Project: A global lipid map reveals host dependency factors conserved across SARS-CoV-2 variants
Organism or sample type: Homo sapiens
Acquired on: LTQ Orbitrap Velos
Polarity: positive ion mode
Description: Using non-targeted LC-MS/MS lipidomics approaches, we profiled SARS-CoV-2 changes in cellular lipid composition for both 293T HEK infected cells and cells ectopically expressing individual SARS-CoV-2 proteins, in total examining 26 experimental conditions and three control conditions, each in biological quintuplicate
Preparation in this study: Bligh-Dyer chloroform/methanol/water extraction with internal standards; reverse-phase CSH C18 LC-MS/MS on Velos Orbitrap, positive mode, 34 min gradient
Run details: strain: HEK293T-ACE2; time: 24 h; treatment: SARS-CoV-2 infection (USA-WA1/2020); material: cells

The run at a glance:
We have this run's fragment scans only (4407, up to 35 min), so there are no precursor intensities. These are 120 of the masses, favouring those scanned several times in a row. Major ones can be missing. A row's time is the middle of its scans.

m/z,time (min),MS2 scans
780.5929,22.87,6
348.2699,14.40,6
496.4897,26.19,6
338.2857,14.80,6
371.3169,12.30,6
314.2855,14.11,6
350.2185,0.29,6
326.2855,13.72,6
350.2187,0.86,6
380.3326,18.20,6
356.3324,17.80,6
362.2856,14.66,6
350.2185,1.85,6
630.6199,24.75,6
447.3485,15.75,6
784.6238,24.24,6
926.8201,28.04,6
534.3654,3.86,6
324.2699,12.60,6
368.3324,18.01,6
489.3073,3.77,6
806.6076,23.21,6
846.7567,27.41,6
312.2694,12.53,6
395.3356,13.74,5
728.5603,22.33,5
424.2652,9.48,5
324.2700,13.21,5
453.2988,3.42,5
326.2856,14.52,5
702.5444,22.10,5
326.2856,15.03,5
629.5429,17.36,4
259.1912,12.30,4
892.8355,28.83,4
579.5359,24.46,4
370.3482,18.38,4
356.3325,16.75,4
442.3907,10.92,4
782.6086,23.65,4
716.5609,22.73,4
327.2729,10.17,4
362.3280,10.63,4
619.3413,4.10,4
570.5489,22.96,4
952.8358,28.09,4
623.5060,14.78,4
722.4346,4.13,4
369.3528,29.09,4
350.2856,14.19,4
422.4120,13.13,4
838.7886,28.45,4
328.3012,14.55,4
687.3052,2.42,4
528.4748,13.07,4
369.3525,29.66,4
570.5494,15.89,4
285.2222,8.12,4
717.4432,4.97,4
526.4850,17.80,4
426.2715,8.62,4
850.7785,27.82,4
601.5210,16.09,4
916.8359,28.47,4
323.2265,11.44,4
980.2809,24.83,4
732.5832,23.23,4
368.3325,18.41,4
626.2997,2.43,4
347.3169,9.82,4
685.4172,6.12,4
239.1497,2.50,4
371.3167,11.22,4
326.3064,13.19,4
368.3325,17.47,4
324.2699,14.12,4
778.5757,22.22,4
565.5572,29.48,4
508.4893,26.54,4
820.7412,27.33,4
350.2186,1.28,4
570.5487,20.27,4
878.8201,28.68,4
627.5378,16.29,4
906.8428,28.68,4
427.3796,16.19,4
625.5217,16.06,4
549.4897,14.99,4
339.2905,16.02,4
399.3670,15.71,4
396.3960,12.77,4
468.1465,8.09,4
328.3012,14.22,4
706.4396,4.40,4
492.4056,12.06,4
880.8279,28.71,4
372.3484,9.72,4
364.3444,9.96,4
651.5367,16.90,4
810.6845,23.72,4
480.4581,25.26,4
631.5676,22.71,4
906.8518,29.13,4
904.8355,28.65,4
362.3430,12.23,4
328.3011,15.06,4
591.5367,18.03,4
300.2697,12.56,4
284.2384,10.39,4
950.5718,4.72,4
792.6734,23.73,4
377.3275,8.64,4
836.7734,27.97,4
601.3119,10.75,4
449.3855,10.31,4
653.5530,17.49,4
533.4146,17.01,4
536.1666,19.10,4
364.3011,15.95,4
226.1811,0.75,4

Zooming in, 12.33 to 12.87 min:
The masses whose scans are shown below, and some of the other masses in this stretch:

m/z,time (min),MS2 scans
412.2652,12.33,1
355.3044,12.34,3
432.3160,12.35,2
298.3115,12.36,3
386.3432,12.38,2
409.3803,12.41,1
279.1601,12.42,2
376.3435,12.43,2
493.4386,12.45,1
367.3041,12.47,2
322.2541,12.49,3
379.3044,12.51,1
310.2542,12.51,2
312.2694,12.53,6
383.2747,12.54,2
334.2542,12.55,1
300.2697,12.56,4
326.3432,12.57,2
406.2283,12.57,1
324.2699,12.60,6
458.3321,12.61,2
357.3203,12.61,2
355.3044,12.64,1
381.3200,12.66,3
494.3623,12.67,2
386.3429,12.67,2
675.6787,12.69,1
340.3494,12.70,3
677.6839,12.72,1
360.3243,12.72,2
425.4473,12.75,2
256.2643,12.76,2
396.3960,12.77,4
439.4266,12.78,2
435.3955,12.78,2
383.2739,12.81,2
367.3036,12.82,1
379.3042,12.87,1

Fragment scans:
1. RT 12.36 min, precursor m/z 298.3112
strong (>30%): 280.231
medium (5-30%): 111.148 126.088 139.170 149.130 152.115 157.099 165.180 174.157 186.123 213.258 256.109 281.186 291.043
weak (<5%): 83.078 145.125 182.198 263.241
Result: Tentative composition C19H40NO+. Much of the strong signal is not assigned to this ion.

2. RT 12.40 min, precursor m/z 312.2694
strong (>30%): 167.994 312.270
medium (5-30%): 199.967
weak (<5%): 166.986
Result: Tentative composition C22H34N+. May be an in-source fragment.

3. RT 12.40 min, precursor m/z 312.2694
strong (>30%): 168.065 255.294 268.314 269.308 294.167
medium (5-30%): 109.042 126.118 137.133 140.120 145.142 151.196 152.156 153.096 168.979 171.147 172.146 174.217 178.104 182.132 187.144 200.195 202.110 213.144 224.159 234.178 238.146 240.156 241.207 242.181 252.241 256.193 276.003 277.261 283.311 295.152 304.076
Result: Fragments with one fitting formula: 137.133 C10H17+. No formula scored well. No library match.

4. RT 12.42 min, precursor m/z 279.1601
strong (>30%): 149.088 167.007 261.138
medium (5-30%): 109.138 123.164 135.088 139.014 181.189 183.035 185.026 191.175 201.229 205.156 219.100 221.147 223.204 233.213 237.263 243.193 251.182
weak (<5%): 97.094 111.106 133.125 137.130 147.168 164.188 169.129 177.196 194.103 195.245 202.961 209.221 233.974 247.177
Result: The ion is C16H23O4+. A better scan would help confirm this. Much of the strong signal is not assigned to this ion.

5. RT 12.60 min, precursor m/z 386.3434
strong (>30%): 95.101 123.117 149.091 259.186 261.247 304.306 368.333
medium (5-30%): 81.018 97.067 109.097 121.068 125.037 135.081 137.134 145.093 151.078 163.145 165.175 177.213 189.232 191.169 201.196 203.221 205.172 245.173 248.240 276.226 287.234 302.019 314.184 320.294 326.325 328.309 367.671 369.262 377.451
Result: Mass differences fit H2O to 368.333. Fragments with one fitting formula: 163.145 C7H19N2O2+, 135.081 C9H11O+, 123.117 C9H15+. No formula scored well. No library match.

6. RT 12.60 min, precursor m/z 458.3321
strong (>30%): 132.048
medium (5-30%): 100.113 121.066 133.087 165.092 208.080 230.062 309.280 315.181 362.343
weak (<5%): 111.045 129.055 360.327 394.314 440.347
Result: Fragments with one fitting formula: 165.092 C10H13O2+, 133.087 C6H13O3+, 121.066 C8H9O+, 100.113 C6H14N+. Candidate ion formulas, none certain: C25H48NO4S+ 0.25. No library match.

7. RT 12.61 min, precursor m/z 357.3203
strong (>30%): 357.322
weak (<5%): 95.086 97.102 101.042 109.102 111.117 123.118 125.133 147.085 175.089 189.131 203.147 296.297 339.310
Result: Mass differences fit H2O to 339.310. Candidate ion formulas, none certain: C22H45OS+ 0.57. If right, neutral C22H44OS, [M+H]+. If C22H45OS+: fragment formulas: 339.310 C22H43S+, 203.147 C11H23OS+, 189.131 C10H21OS+, 147.085 C7H15OS+, 125.133 C9H17+, 123.118 C9H15+, 111.117 C8H15+, 109.102 C8H13+, 101.042 C5H9S+, 97.102 C7H13+, 95.086 C7H11+. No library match.

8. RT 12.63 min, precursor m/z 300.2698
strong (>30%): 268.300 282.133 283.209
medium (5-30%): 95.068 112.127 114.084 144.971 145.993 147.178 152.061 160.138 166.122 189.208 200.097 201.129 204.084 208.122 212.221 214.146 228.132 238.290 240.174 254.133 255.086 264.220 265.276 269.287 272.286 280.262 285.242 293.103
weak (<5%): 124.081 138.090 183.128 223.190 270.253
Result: Tentative composition C21H34N+. A better scan would help confirm this. Much of the strong signal is not assigned to this ion.

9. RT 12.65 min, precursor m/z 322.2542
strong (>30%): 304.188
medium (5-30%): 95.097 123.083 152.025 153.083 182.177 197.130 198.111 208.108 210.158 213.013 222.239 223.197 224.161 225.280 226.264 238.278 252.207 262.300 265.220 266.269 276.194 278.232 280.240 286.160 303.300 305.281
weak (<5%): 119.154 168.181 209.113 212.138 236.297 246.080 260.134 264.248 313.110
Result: The ion is C23H32N+. A better scan would help confirm this. Much of the strong signal is not assigned to this ion.

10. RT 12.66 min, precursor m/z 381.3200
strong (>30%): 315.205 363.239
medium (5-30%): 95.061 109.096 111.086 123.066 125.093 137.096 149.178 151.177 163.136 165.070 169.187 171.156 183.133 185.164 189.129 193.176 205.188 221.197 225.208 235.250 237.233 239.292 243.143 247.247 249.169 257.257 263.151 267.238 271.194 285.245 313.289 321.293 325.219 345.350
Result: Fragments with one fitting formula: 123.066 C4H11O4+, 95.061 C5H7N2+. No formula scored well. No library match.

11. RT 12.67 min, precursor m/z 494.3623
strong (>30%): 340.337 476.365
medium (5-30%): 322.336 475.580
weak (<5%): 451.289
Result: The ion is C25H53NO6P+. A better scan would help confirm this. Much of the strong signal is not assigned to this ion.

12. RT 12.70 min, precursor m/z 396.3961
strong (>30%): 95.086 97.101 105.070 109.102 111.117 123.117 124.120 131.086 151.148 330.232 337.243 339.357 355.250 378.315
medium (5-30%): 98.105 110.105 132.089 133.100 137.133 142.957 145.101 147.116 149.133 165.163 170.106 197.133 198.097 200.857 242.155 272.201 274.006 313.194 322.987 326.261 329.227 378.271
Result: Fragments with one fitting formula: 151.148 C11H19+, 149.133 C11H17+, 137.133 C10H17+, 131.086 C10H11+, 123.117 C9H15+, 111.117 C8H15+, 109.102 C8H13+, 105.070 C8H9+, 97.101 C7H13+, 95.086 C7H11+. No formula scored well. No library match.

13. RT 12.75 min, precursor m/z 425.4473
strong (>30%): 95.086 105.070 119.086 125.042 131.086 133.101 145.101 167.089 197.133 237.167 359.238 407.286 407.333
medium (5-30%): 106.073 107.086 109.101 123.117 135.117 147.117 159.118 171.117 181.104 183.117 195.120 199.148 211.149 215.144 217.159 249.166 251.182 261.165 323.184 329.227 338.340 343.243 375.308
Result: Tentative composition C27H57N2O+. A better scan would help confirm this.

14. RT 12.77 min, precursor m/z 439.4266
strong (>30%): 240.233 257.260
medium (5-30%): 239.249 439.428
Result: Likely formula C27H54N2O2 ([M+H]+, ion C27H55N2O2+). Confidence 0.80.
Assigned peaks:
  239.249 = C15H31N2+
  240.233 = C15H30NO+ (C12H25NO lost)
  257.260 = C15H33N2O+ (C12H22O lost)
  439.428 = C27H55N2O2+ precursor
Possible structures for C27H54N2O2 [M+H]+ (probability):
  0.22 N-[3-(dodecanoylamino)propyl]dodecanamide, CCCCCCCCCCCC(=O)NCCCNC(=O)CCCCCCCCCCC
  0.08 N-[2-(dodecanoylamino)propyl]dodecanamide, CCCCCCCCCCCC(=O)NCC(C)NC(=O)CCCCCCCCCCC
  0.70 none of these

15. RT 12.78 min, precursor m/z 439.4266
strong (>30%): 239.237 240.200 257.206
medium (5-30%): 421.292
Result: The ion is C27H55N2O2+. A better scan would help confirm this. Much of the strong signal is not assigned to this ion.

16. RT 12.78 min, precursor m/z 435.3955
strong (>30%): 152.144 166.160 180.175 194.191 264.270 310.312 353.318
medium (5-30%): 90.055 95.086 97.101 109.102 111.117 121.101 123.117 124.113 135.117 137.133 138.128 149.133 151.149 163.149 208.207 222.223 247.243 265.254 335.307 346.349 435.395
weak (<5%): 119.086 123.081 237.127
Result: Tentative composition C27H51N2O2+. Confidence 0.70.
Assigned peaks:
  90.055 = C3H8NO2+
  95.086 = C7H11+
  97.101 = C7H13+
  109.102 = C8H13+
  111.117 = C8H15+
  119.086 = C9H11+
  121.101 = C9H13+
  123.117 = C9H15+
  124.113 = C8H14N+
  135.117 = C10H15+
  137.133 = C10H17+
  138.128 = C9H16N+
  149.133 = C11H17+
  151.149 = C11H19+
  152.144 = C10H18N+
  163.149 = C12H19+
  166.160 = C11H20N+
  180.175 = C12H22N+
  194.191 = C13H24N+
  208.207 = C14H26N+
  222.223 = C15H28N+
  247.243 = C18H31+ (C9H20N2O2 lost)
  264.270 = C18H34N+ (C9H17NO2 lost)
  265.254 = C18H33O+ (C9H18N2O lost)
  310.312 = C20H40NO+ (C7H11NO lost)
  335.307 = C21H39N2O+ (C6H12O lost)
  346.349 = C24H44N+ (C3H7NO2 lost)
  353.318 = C21H41N2O2+ (C6H10 lost)
  435.395 = C27H51N2O2+ precursor

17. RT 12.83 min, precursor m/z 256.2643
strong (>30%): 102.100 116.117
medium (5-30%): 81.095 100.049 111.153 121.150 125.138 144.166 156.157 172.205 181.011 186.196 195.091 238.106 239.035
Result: Tentative composition C16H34NO+. A better scan would help confirm this. Much of the strong signal is not assigned to this ion.

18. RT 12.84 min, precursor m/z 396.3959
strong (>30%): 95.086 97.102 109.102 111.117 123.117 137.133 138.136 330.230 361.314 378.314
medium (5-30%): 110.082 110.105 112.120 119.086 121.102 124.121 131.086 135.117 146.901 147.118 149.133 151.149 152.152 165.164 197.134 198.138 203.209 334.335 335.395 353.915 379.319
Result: Fragments with one fitting formula: 165.164 C12H21+, 151.149 C11H19+, 149.133 C11H17+, 147.118 C11H15+, 137.133 C10H17+, 135.117 C10H15+, 131.086 C10H11+, 123.117 C9H15+, 121.102 C9H13+, 119.086 C9H11+, 111.117 C8H15+, 109.102 C8H13+, 97.102 C7H13+, 95.086 C7H11+. No formula scored well. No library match.

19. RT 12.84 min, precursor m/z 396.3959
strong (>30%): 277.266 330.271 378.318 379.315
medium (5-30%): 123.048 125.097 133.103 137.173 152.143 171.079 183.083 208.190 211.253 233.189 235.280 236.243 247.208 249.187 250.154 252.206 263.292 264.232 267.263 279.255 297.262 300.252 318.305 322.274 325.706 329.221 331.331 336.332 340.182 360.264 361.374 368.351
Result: Fragments with one fitting formula: 152.143 C10H18N+, 125.097 C8H13O+. No formula scored well. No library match.

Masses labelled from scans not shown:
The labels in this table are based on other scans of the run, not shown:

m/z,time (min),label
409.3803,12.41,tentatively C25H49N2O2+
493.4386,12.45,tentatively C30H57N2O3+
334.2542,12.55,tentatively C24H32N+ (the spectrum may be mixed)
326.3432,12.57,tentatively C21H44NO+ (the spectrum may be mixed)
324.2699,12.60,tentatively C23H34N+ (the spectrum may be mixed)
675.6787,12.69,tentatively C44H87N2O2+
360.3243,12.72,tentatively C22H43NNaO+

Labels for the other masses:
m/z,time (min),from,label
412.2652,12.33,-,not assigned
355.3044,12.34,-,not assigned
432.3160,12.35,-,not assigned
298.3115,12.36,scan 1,tentatively C19H40NO+ (the spectrum may be mixed)
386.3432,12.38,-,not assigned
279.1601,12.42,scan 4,probably C16H23O4+ (the spectrum may be mixed)
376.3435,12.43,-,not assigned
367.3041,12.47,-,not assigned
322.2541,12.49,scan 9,probably C23H32N+ (the spectrum may be mixed)
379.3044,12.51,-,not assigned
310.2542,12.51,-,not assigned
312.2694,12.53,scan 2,tentatively C22H34N+
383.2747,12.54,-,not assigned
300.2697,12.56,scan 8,tentatively C21H34N+ (the spectrum may be mixed)
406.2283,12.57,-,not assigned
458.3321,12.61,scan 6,not assigned
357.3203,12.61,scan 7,not assigned
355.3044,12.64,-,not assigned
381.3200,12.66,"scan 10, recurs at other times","not assigned (perhaps background, or a peak's tail)"
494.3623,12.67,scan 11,probably C25H53NO6P+ (the spectrum may be mixed)
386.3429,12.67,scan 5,not assigned
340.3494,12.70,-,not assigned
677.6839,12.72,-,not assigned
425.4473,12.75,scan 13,tentatively C27H57N2O+
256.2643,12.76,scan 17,tentatively C16H34NO+ (the spectrum may be mixed)
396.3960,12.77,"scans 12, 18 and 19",not assigned
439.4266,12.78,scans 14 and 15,probably C27H54N2O2 [M+H]+
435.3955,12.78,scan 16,tentatively C27H51N2O2+
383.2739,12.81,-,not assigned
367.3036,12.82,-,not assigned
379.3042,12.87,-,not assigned